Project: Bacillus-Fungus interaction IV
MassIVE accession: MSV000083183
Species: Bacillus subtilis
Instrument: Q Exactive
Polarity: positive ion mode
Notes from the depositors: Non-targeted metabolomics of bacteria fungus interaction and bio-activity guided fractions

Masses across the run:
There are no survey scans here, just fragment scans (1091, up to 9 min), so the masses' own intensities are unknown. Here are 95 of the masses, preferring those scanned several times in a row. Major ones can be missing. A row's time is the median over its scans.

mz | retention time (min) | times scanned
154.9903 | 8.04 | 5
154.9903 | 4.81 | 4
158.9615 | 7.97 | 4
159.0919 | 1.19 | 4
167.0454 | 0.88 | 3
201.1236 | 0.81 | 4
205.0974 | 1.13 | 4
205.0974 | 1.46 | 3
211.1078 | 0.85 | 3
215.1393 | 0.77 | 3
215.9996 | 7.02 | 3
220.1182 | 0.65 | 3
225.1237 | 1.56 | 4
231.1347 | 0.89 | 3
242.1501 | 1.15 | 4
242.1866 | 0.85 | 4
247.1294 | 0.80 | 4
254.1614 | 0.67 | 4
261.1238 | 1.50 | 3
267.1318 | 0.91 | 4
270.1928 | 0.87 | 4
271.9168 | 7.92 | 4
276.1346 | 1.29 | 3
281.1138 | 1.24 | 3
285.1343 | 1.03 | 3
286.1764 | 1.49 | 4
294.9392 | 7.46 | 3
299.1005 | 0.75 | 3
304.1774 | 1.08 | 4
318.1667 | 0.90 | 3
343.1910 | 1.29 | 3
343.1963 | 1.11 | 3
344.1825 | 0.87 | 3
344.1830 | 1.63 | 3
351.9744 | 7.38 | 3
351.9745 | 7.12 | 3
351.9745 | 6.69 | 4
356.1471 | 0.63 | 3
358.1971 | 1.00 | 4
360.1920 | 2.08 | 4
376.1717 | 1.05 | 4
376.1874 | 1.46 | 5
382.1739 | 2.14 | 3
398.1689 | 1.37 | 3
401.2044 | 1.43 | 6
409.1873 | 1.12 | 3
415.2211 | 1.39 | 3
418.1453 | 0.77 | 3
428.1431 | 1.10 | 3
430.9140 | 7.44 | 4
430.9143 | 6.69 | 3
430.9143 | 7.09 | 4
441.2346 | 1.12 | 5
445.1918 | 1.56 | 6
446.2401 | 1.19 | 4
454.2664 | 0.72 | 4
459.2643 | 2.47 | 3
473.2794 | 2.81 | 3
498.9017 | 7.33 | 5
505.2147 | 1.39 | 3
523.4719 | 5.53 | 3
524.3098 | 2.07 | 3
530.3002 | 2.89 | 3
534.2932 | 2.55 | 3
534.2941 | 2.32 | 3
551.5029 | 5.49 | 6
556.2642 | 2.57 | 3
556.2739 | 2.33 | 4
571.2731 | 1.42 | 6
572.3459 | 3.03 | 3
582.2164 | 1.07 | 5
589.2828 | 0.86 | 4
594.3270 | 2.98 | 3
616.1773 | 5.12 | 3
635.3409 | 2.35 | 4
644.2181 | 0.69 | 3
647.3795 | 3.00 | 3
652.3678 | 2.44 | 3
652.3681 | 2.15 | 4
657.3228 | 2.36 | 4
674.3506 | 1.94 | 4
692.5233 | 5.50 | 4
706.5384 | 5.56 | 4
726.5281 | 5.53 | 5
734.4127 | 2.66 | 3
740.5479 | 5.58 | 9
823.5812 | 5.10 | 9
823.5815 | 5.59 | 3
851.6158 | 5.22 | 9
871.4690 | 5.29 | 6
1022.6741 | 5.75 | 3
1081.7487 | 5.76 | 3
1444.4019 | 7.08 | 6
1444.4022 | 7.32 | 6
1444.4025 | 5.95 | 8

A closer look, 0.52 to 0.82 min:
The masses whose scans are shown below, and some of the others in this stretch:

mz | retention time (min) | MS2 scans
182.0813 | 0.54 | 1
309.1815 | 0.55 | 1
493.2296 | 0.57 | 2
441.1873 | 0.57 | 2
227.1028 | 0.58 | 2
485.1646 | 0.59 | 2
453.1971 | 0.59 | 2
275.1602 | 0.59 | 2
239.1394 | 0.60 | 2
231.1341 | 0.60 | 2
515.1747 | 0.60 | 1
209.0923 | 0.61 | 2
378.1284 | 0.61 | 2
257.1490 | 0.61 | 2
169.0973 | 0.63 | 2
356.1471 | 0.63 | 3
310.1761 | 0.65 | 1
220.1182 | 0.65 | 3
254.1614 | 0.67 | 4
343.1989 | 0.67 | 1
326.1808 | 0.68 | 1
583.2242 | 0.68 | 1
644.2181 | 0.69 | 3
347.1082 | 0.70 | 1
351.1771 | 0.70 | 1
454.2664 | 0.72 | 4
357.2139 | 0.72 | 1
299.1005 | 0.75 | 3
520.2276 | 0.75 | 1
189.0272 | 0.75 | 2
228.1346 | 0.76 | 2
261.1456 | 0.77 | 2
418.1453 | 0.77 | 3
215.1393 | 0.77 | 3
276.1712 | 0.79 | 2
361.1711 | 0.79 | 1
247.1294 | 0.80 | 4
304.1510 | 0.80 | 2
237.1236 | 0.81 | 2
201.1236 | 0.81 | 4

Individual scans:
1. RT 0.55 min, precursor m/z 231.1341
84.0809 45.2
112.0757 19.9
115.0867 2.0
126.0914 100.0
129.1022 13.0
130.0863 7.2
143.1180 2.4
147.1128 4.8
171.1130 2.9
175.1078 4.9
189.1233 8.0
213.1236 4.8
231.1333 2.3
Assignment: Likely N,N'-Diacetyl-lysine, CC(=O)NCCCCC(NC(C)=O)C(=O)O (C10H18N2O4, [M+H]+). Confidence 0.76. Likely class: Carboxylic acids and derivatives.
Assigned peaks:
84.0809 = C5H10N+
112.0757 = C6H10NO+
126.0914 = C7H12NO+
129.1022 = C6H13N2O+
130.0863 = C6H12NO2+
147.1128 = C6H15N2O2+ loss of C4H4O2
175.1078 = C7H15N2O3+ loss of C3H4O
189.1233 = C8H17N2O3+ loss of C2H2O
213.1236 = C10H17N2O3+ loss of H2O
231.1333 = precursor
Chance of each structure for C10H18N2O4 [M+H]+:
N,N'-Diacetyl-lysine, CC(=O)NCCCCC(NC(C)=O)C(=O)O (76%)
none of these (24%)

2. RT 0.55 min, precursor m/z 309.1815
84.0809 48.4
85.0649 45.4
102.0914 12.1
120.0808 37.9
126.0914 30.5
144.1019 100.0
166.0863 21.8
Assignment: Best ion formula, uncertain: C16H25N2O4+. Confidence 0.60.
Assigned peaks:
84.0809 = C5H10N+
85.0649 = C5H9O+
102.0914 = C5H12NO+
120.0808 = C8H10N+
126.0914 = C7H12NO+
144.1019 = C7H14NO2+
166.0863 = C9H12NO2+

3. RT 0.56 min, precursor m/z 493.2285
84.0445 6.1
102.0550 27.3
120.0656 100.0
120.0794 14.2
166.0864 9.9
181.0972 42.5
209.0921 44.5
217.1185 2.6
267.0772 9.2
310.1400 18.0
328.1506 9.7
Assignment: Likely formula C23H32N4O8 ([M+H]+, ion C23H33N4O8+). Confidence 0.82.
Assigned peaks:
84.0445 = C4H6NO+
102.0550 = C4H8NO2+
120.0656 = C4H10NO3+
166.0864 = C9H12NO2+
181.0972 = C9H13N2O2+
209.0921 = C10H13N2O3+
267.0772 = C15H11N2O3+
310.1400 = C14H20N3O5+
328.1506 = C14H22N3O6+

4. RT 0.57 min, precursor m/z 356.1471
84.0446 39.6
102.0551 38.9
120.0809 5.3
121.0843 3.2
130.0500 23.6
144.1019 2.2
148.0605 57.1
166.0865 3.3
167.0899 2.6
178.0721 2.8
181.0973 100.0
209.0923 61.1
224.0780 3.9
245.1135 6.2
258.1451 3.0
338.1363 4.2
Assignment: Likely formula C15H21N3O7 ([M+H]+, ion C15H22N3O7+). Confidence 0.90.
Assigned peaks:
84.0446 = C4H6NO+
102.0551 = C4H8NO2+
120.0809 = C8H10N+
130.0500 = C5H8NO3+
148.0605 = C5H10NO4+
181.0973 = C9H13N2O2+
209.0923 = C10H13N2O3+
245.1135 = C10H17N2O5+
338.1363 = C15H20N3O6+ loss of H2O

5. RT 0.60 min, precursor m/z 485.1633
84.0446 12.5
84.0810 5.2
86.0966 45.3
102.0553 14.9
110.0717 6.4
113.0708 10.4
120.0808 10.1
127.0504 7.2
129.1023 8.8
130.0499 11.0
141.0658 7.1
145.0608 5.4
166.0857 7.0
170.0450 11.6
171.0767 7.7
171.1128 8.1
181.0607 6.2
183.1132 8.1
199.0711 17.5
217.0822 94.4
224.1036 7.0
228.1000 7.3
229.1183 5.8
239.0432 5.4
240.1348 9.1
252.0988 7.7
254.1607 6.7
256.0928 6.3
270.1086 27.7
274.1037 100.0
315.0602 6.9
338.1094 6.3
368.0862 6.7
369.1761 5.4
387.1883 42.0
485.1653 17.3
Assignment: Candidate ion formulas, none certain: C18H25N6O10+ 0.17. By mass alone: 171.0767 C7H11N2O3+, 145.0608 C5H9N2O3+, 141.0658 C6H9N2O2+, 130.0499 C5H8NO3+, 127.0504 C5H7N2O2+, 120.0808 C8H10N+, 113.0708 C5H9N2O+, 102.0553 C4H8NO2+, 86.0966 C5H12N+, 84.0810 C5H10N+, 84.0446 C4H6NO+.

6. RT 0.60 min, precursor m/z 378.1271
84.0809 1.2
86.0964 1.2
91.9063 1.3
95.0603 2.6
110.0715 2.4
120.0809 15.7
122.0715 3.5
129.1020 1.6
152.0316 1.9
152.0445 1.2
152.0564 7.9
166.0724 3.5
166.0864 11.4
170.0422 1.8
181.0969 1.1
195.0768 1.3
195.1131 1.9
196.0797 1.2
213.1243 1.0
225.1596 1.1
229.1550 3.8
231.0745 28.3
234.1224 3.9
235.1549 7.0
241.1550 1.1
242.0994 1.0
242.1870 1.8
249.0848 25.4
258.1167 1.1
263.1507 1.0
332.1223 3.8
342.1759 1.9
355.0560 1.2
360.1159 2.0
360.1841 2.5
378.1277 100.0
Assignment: Appears at about the same time as scan 4, and together they fit one molecule, C15H21N3O7, as [M+H]+ there and [M+Na]+ here. So this ion is probably C15H21N3NaO7+.
Assigned peaks:
84.0809 = C5H10N+
86.0964 = C5H12N+
95.0603 = C5H7N2+
110.0715 = C5H8N3+
120.0809 = C8H10N+
122.0715 = C6H8N3+
129.1020 = C6H13N2O+
152.0316 = C5H7NNaO3+
152.0564 = C4H10NO5+
166.0864 = C9H12NO2+
170.0422 = C5H9NNaO4+
195.0768 = C9H11N2O3+
195.1131 = C10H15N2O2+
231.0745 = C10H12N2NaO3+
234.1224 = C10H17N3NaO2+
249.0848 = C10H14N2NaO4+
332.1223 = C14H19N3NaO5+ loss of CH2O2
360.1159 = C15H19N3NaO6+ loss of H2O
378.1277 = precursor

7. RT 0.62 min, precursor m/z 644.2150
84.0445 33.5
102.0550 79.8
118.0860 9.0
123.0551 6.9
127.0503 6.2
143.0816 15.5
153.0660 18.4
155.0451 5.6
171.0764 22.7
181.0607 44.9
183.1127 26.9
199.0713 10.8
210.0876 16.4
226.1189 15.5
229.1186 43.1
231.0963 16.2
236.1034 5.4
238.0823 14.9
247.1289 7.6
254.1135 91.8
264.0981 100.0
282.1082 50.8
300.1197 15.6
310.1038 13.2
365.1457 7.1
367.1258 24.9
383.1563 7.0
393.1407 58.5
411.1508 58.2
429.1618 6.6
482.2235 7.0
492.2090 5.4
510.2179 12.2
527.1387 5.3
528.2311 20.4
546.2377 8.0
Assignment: Likely formula C22H38N5O15P ([M+H]+, ion C22H39N5O15P+). Confidence 0.77.
Assigned peaks:
84.0445 = C4H6NO+
102.0550 = C4H8NO2+
118.0860 = C5H12NO2+
123.0551 = C6H7N2O+
127.0503 = C5H7N2O2+
143.0816 = C6H11N2O2+
153.0660 = C7H9N2O2+
155.0451 = C6H7N2O3+
171.0764 = C7H11N2O3+
181.0607 = C8H9N2O3+
183.1127 = C9H15N2O2+
199.0713 = C8H11N2O4+
210.0876 = C9H12N3O3+
226.1189 = C10H16N3O3+
229.1186 = C10H17N2O4+
231.0963 = C7H13N5O4+•
236.1034 = C11H14N3O3+
238.0823 = C10H12N3O4+
247.1289 = C10H19N2O5+
254.1135 = C11H16N3O4+
264.0981 = C12H14N3O4+
282.1082 = C12H16N3O5+
527.1387 = C17H28N4O13P+

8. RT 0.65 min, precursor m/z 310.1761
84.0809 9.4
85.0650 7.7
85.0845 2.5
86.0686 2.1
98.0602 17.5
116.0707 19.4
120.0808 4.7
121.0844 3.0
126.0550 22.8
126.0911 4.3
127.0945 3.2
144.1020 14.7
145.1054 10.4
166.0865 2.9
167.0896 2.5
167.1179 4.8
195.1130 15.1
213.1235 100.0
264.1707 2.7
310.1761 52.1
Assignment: Likely Pro-Pro-Pro, O=C(O)C1CCCN1C(=O)C1CCCN1C(=O)C1CCCN1 or a close isomer (C15H23N3O4, [M+H]+). Confidence 0.75.
Assigned peaks:
84.0809 = C5H10N+
85.0650 = C5H9O+
98.0602 = C5H8NO+
116.0707 = C5H10NO2+
120.0808 = C8H10N+
126.0550 = C6H8NO2+
126.0911 = C7H12NO+
144.1020 = C7H14NO2+
167.1179 = C9H15N2O+
195.1130 = C10H15N2O2+
213.1235 = C10H17N2O3+ loss of C5H7NO
310.1761 = precursor

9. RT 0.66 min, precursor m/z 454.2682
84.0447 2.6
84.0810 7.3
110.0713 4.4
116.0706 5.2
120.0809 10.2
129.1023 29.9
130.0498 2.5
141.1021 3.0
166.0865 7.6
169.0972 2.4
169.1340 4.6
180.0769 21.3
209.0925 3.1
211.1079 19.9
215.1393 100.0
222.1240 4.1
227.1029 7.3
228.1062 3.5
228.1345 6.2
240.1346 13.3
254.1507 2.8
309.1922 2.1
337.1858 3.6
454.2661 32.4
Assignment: Candidate ion formulas, none certain: C26H36N3O4+ 0.23. By mass alone: 120.0809 C8H10N+, 116.0706 C5H10NO2+, 84.0810 C5H10N+.

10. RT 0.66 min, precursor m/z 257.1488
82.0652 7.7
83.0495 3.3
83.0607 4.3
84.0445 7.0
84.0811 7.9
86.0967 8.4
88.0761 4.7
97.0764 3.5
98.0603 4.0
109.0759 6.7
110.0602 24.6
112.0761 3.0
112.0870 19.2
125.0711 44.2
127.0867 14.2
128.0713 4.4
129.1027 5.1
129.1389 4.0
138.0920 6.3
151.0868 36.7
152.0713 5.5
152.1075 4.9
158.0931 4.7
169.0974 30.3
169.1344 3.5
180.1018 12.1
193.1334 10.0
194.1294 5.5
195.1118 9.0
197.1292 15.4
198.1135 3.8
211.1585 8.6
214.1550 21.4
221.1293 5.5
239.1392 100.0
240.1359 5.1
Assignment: Best ion formula, uncertain: C12H21N2O4+. This ion alone may not settle the call. Confidence 0.83.
Assigned peaks:
82.0652 = C5H8N+
83.0607 = C4H7N2+
84.0445 = C4H6NO+
84.0811 = C5H10N+
86.0967 = C5H12N+
88.0761 = C4H10NO+
98.0603 = C5H8NO+
109.0759 = C6H9N2+
110.0602 = C6H8NO+
125.0711 = C6H9N2O+
127.0867 = C6H11N2O+
128.0713 = C6H10NO2+
129.1027 = C6H13N2O+
138.0920 = C8H12NO+
151.0868 = C8H11N2O+
152.0713 = C8H10NO2+
152.1075 = C9H14NO+
169.0974 = C8H13N2O2+ loss of C4H8O2
180.1018 = C10H14NO2+ loss of C2H7NO2
193.1334 = C11H17N2O+ loss of CH2O2 + H2O
197.1292 = C10H17N2O2+ loss of C2H4O2
221.1293 = C12H17N2O2+ loss of 2 H2O
239.1392 = C12H19N2O3+ loss of H2O

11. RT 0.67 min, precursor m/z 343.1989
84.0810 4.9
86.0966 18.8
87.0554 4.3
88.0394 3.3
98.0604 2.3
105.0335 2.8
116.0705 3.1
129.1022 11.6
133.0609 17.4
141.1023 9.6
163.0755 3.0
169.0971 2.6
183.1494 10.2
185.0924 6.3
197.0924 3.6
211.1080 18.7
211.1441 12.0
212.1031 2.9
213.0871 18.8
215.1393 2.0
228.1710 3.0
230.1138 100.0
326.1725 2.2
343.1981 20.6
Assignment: Likely formula C15H26N4O5 ([M+H]+, ion C15H27N4O5+). Confidence 0.76.
Assigned peaks:
84.0810 = C5H10N+
86.0966 = C5H12N+
87.0554 = C3H7N2O+
129.1022 = C6H13N2O+
133.0609 = C4H9N2O3+
141.1023 = C7H13N2O+
183.1494 = C10H19N2O+
185.0924 = C8H13N2O3+
211.1080 = C10H15N2O3+
211.1441 = C11H19N2O2+
213.0871 = C9H13N2O4+
230.1138 = C9H16N3O4+
343.1981 = precursor
Chance of each structure for C15H26N4O5 [M+H]+:
Ile-Pro-Asn, CCC(C)C(N)C(=O)N1CCCC1C(=O)NC(CC(N)=O)C(=O)O (9%)
Ile-Asn-Pro, CCC(C)C(N)C(=O)NC(CC(N)=O)C(=O)N1CCCC1C(=O)O (4%)
Leu-Asn-Pro, CC(C)CC(N)C(=O)NC(CC(N)=O)C(=O)N1CCCC1C(=O)O (3%)
none of these (84%)

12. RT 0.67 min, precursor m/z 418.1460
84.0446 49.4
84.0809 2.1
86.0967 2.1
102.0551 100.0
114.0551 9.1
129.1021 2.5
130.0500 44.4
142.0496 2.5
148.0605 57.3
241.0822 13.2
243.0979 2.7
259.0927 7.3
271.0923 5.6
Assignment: Likely formula C16H23N3O10 ([M+H]+, ion C16H24N3O10+). Confidence 0.80.
Assigned peaks:
84.0446 = C4H6NO+
102.0551 = C4H8NO2+
114.0551 = C5H8NO2+
130.0500 = C5H8NO3+
148.0605 = C5H10NO4+
241.0822 = C10H13N2O5+
259.0927 = C10H15N2O6+
271.0923 = C11H15N2O6+

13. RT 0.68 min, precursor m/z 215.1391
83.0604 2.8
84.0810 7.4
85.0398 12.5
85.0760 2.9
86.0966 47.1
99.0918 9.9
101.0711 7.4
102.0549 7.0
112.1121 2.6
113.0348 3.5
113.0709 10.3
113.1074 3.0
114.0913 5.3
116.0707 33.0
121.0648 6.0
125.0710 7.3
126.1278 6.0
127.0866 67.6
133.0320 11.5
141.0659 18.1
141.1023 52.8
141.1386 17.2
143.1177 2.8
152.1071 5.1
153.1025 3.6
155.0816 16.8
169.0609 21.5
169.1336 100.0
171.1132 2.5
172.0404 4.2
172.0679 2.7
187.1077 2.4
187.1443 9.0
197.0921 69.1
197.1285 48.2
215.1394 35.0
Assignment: Likely formula C10H18N2O3 ([M+H]+, ion C10H19N2O3+). Confidence 0.87.
Assigned peaks:
84.0810 = C5H10N+
85.0398 = C3H5N2O+
86.0966 = C5H12N+
99.0918 = C5H11N2+
101.0711 = C4H9N2O+
102.0549 = C4H8NO2+
113.0709 = C5H9N2O+
114.0913 = C6H12NO+
116.0707 = C5H10NO2+ loss of C5H9NO
121.0648 = C8H9O+
125.0710 = C6H9N2O+ loss of C4H10O2
126.1278 = C8H16N+ loss of C2H3NO3
127.0866 = C6H11N2O+ loss of C4H8O2
141.0659 = C6H9N2O2+ loss of C4H10O
141.1023 = C7H13N2O+ loss of C3H6O2
141.1386 = C8H17N2+ loss of C2H2O3
152.1071 = C9H14NO+ loss of CH5NO2
155.0816 = C7H11N2O2+ loss of C3H8O
169.1336 = C9H17N2O+ loss of CH2O2
187.1443 = C9H19N2O2+ loss of CO
197.1285 = C10H17N2O2+ loss of H2O
215.1394 = precursor
Chance of each structure for C10H18N2O3 [M+H]+:
CC(C)CC1NC(=O)C(C(C)O)NC1=O (17%)
3-butan-2-yl-6-(1-hydroxyethyl)piperazine-2,5-dione, CCC(C)C1NC(=O)C(C(C)O)NC1=O (in silico) (6%)
none of these (77%)

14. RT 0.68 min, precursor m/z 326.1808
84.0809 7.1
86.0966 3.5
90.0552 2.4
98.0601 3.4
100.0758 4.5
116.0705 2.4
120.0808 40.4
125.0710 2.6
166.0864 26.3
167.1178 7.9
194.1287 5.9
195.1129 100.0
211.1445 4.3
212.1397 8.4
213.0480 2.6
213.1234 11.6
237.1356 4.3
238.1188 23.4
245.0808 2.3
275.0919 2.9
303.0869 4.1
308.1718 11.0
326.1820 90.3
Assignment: Best ion formula, uncertain: C14H24N5O4+. Confidence 0.73.
Assigned peaks:
84.0809 = C5H10N+
100.0758 = C5H10NO+
120.0808 = C8H10N+
166.0864 = C9H12NO2+
167.1178 = C9H15N2O+
194.1287 = C10H16N3O+
195.1129 = C10H15N2O2+
211.1445 = C11H19N2O2+
212.1397 = C10H18N3O2+
213.1234 = C10H17N2O3+
237.1356 = C11H17N4O2+ loss of C3H7NO2
238.1188 = C11H16N3O3+ loss of C3H8N2O
308.1718 = C14H22N5O3+ loss of H2O
326.1820 = precursor

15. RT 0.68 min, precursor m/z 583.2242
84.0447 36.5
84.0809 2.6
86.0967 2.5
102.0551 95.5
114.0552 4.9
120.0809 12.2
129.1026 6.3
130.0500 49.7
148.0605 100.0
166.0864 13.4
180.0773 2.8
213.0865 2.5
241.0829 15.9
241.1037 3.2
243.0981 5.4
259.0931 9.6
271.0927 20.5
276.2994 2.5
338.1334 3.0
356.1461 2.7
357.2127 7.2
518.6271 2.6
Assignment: By mass alone: 130.0500 C5H8NO3+, 129.1026 C6H13N2O+, 120.0809 C8H10N+, 102.0551 C4H8NO2+, 84.0447 C4H6NO+.

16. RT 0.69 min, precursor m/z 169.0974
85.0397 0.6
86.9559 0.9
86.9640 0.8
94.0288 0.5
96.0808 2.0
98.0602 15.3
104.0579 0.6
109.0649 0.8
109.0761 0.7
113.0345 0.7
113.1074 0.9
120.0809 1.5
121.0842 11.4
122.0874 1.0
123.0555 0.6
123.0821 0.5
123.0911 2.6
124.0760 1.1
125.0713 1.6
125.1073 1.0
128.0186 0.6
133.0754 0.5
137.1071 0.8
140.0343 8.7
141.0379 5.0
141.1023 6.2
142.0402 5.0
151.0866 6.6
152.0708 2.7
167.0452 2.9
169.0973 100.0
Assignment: Tentatively Cyclo(-Ala-Pro), CC1N=C(O)C2CCCN2C1=O or a related isomer (C8H12N2O2, [M+H]+). Confidence 0.52.
Assigned peaks:
96.0808 = C6H10N+ loss of C2H3NO2
98.0602 = C5H8NO+ loss of C3H5NO
109.0649 = C7H9O+ loss of CH4N2O
109.0761 = C6H9N2+ loss of C2H4O2
113.0345 = C4H5N2O2+ loss of C4H8
113.1074 = C6H13N2+ loss of C2O2
123.0911 = C7H11N2+ loss of CH2O2
124.0760 = C7H10NO+ loss of CH3NO
125.0713 = C6H9N2O+ loss of C2H4O
125.1073 = C7H13N2+ loss of CO2
141.1023 = C7H13N2O+ loss of CO
151.0866 = C8H11N2O+ loss of H2O
152.0708 = C8H10NO2+ loss of NH3
169.0973 = precursor
Chance of each structure for C8H12N2O2 [M+H]+:
Cyclo(-Ala-Pro), CC1N=C(O)C2CCCN2C1=O (37%)
3-[2-[[(Z)-3-oxoprop-1-enyl]amino]ethylamino]prop-2-enal, O=CC=CNCCNC=CC=O (5%)
none of these (58%)

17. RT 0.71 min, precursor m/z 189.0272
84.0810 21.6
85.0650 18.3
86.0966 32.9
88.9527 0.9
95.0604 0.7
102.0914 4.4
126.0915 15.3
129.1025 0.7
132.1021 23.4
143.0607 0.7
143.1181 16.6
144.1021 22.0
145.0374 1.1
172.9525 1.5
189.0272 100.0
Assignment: Ion formula C7H6N2NaO3+; adduct and structure open. This ion alone may not settle the call. Much of the strong signal is not assigned to this ion.

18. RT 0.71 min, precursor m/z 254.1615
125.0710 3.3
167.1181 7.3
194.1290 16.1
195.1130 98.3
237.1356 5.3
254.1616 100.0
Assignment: Tentatively Verpacamide A, NC(N)=NCCCC1NC(=O)C2CCCN2C1=O or a related isomer (C11H19N5O2, [M+H]+). Confidence 0.60.
Assigned peaks:
167.1181 = C9H15N2O+ loss of C2H5N3O
194.1290 = C10H16N3O+ loss of CH4N2O
195.1130 = C10H15N2O2+ loss of CH5N3
237.1356 = C11H17N4O2+ loss of NH3
254.1616 = precursor

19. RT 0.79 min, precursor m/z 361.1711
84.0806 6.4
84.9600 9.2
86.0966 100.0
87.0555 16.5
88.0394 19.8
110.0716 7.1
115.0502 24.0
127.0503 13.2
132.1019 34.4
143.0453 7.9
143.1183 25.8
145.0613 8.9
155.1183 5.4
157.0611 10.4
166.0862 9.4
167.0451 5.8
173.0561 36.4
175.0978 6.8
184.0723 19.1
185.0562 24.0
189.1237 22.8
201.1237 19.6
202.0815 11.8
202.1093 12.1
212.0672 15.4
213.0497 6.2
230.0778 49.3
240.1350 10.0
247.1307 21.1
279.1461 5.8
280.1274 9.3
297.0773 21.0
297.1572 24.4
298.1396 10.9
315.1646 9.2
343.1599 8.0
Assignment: Best ion formula, uncertain: C14H25N4O7+. Confidence 0.66.
Assigned peaks:
84.0806 = C5H10N+
86.0966 = C5H12N+
87.0555 = C3H7N2O+
88.0394 = C3H6NO2+
110.0716 = C5H8N3+
115.0502 = C4H7N2O2+
127.0503 = C5H7N2O2+
132.1019 = C6H14NO2+
143.0453 = C5H7N2O3+
143.1183 = C7H15N2O+
145.0613 = C5H9N2O3+
155.1183 = C8H15N2O+
157.0611 = C6H9N2O3+
166.0862 = C9H12NO2+
167.0451 = C7H7N2O3+
173.0561 = C6H9N2O4+
175.0978 = C9H11N4+
185.0562 = C7H9N2O4+
189.1237 = C8H17N2O3+
201.1237 = C9H17N2O3+
202.0815 = C7H12N3O4+
202.1093 = C12H14N2O+•
212.0672 = C8H10N3O4+
213.0497 = C8H9N2O5+
230.0778 = C8H12N3O5+
240.1350 = C11H18N3O3+
247.1307 = C13H17N3O2+•
279.1461 = C13H19N4O3+
297.1572 = C13H21N4O4+ loss of CH2O2 + H2O
298.1396 = C13H20N3O5+ loss of CH5NO2
343.1599 = C14H23N4O6+ loss of H2O
Chance of each structure for C14H24N4O7 [M+H]+:
Asn-Asp-Leu, CC(C)CC(NC(=O)C(CC(=O)O)NC(=O)C(N)CC(N)=O)C(=O)O (11%)
Asn-Asp-Ile, CCC(C)C(NC(=O)C(CC(=O)O)NC(=O)C(N)CC(N)=O)C(=O)O (8%)
CC(C)CC(NC(=O)CNC(=O)CNC(=O)C(N)CC(=O)O)C(=O)O (in silico) (5%)
none of these (76%)

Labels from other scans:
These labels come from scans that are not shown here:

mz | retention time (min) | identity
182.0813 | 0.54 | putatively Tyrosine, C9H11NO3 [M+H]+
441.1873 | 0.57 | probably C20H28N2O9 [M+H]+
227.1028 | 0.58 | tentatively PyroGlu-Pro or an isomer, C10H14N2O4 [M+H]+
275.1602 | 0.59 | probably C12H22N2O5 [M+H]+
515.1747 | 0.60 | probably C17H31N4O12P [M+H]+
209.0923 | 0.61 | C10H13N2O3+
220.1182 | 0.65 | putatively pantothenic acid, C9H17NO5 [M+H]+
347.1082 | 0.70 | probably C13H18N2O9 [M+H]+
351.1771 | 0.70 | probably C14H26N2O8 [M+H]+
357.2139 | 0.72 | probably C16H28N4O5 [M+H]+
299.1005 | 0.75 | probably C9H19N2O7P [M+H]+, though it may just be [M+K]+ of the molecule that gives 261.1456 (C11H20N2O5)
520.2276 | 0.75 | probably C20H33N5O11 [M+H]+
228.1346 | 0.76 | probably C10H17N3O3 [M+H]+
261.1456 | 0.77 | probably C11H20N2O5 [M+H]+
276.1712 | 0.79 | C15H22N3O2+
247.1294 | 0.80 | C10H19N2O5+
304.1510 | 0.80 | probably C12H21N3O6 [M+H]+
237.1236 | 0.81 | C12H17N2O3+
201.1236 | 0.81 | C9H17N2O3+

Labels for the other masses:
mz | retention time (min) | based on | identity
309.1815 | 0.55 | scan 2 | tentatively C16H25N2O4+
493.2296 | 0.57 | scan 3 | probably C23H32N4O8 [M+H]+
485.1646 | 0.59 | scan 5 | unassigned
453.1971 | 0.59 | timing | probably [2M+H]+ of the molecule that gives 227.1028 (tentatively PyroGlu-Pro or an isomer)
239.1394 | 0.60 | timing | probably [M+H-2H2O]+ of the molecule that gives 275.1602 (C12H22N2O5)
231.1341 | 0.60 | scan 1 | likely N,N'-Diacetyl-lysine, C10H18N2O4 [M+H]+
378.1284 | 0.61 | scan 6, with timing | probably [M+Na]+ of the molecule that gives 356.1471 (C15H21N3O7)
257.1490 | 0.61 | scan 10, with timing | probably [M+H-H2O]+ of the molecule that gives 275.1602 (C12H22N2O5)
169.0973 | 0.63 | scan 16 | tentatively Cyclo(-Ala-Pro) or an isomer, C8H12N2O2 [M+H]+
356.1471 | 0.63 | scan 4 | probably C15H21N3O7 [M+H]+
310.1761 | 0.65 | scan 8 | likely Pro-Pro-Pro or an isomer, C15H23N3O4 [M+H]+
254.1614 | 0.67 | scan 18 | tentatively Verpacamide A or an isomer, C11H19N5O2 [M+H]+
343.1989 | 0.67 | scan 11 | probably C15H26N4O5 [M+H]+
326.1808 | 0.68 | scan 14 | tentatively C14H24N5O4+
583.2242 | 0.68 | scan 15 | unassigned
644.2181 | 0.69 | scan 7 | probably C22H38N5O15P [M+H]+
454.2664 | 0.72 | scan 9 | unassigned
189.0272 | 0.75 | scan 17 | probably C7H6N2NaO3+ (the spectrum may be mixed)
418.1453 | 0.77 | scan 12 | probably C16H23N3O10 [M+H]+
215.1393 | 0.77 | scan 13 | probably C10H18N2O3 [M+H]+
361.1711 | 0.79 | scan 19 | tentatively C14H25N4O7+

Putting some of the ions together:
- At 0.58 min, 2 masses probably come from one molecule, tentatively PyroGlu-Pro or an isomer (C10H14N2O4): 227.1028 [M+H]+ and 453.1971 [2M+H]+.
- At 0.59 min, 3 masses probably come from one molecule, C12H22N2O5: 275.1602 [M+H]+, 257.1490 [M+H-H2O]+ and 239.1394 [M+H-2H2O]+.
- At 0.63 min, 2 masses probably come from one molecule, C15H21N3O7: 356.1471 [M+H]+ and 378.1284 [M+Na]+.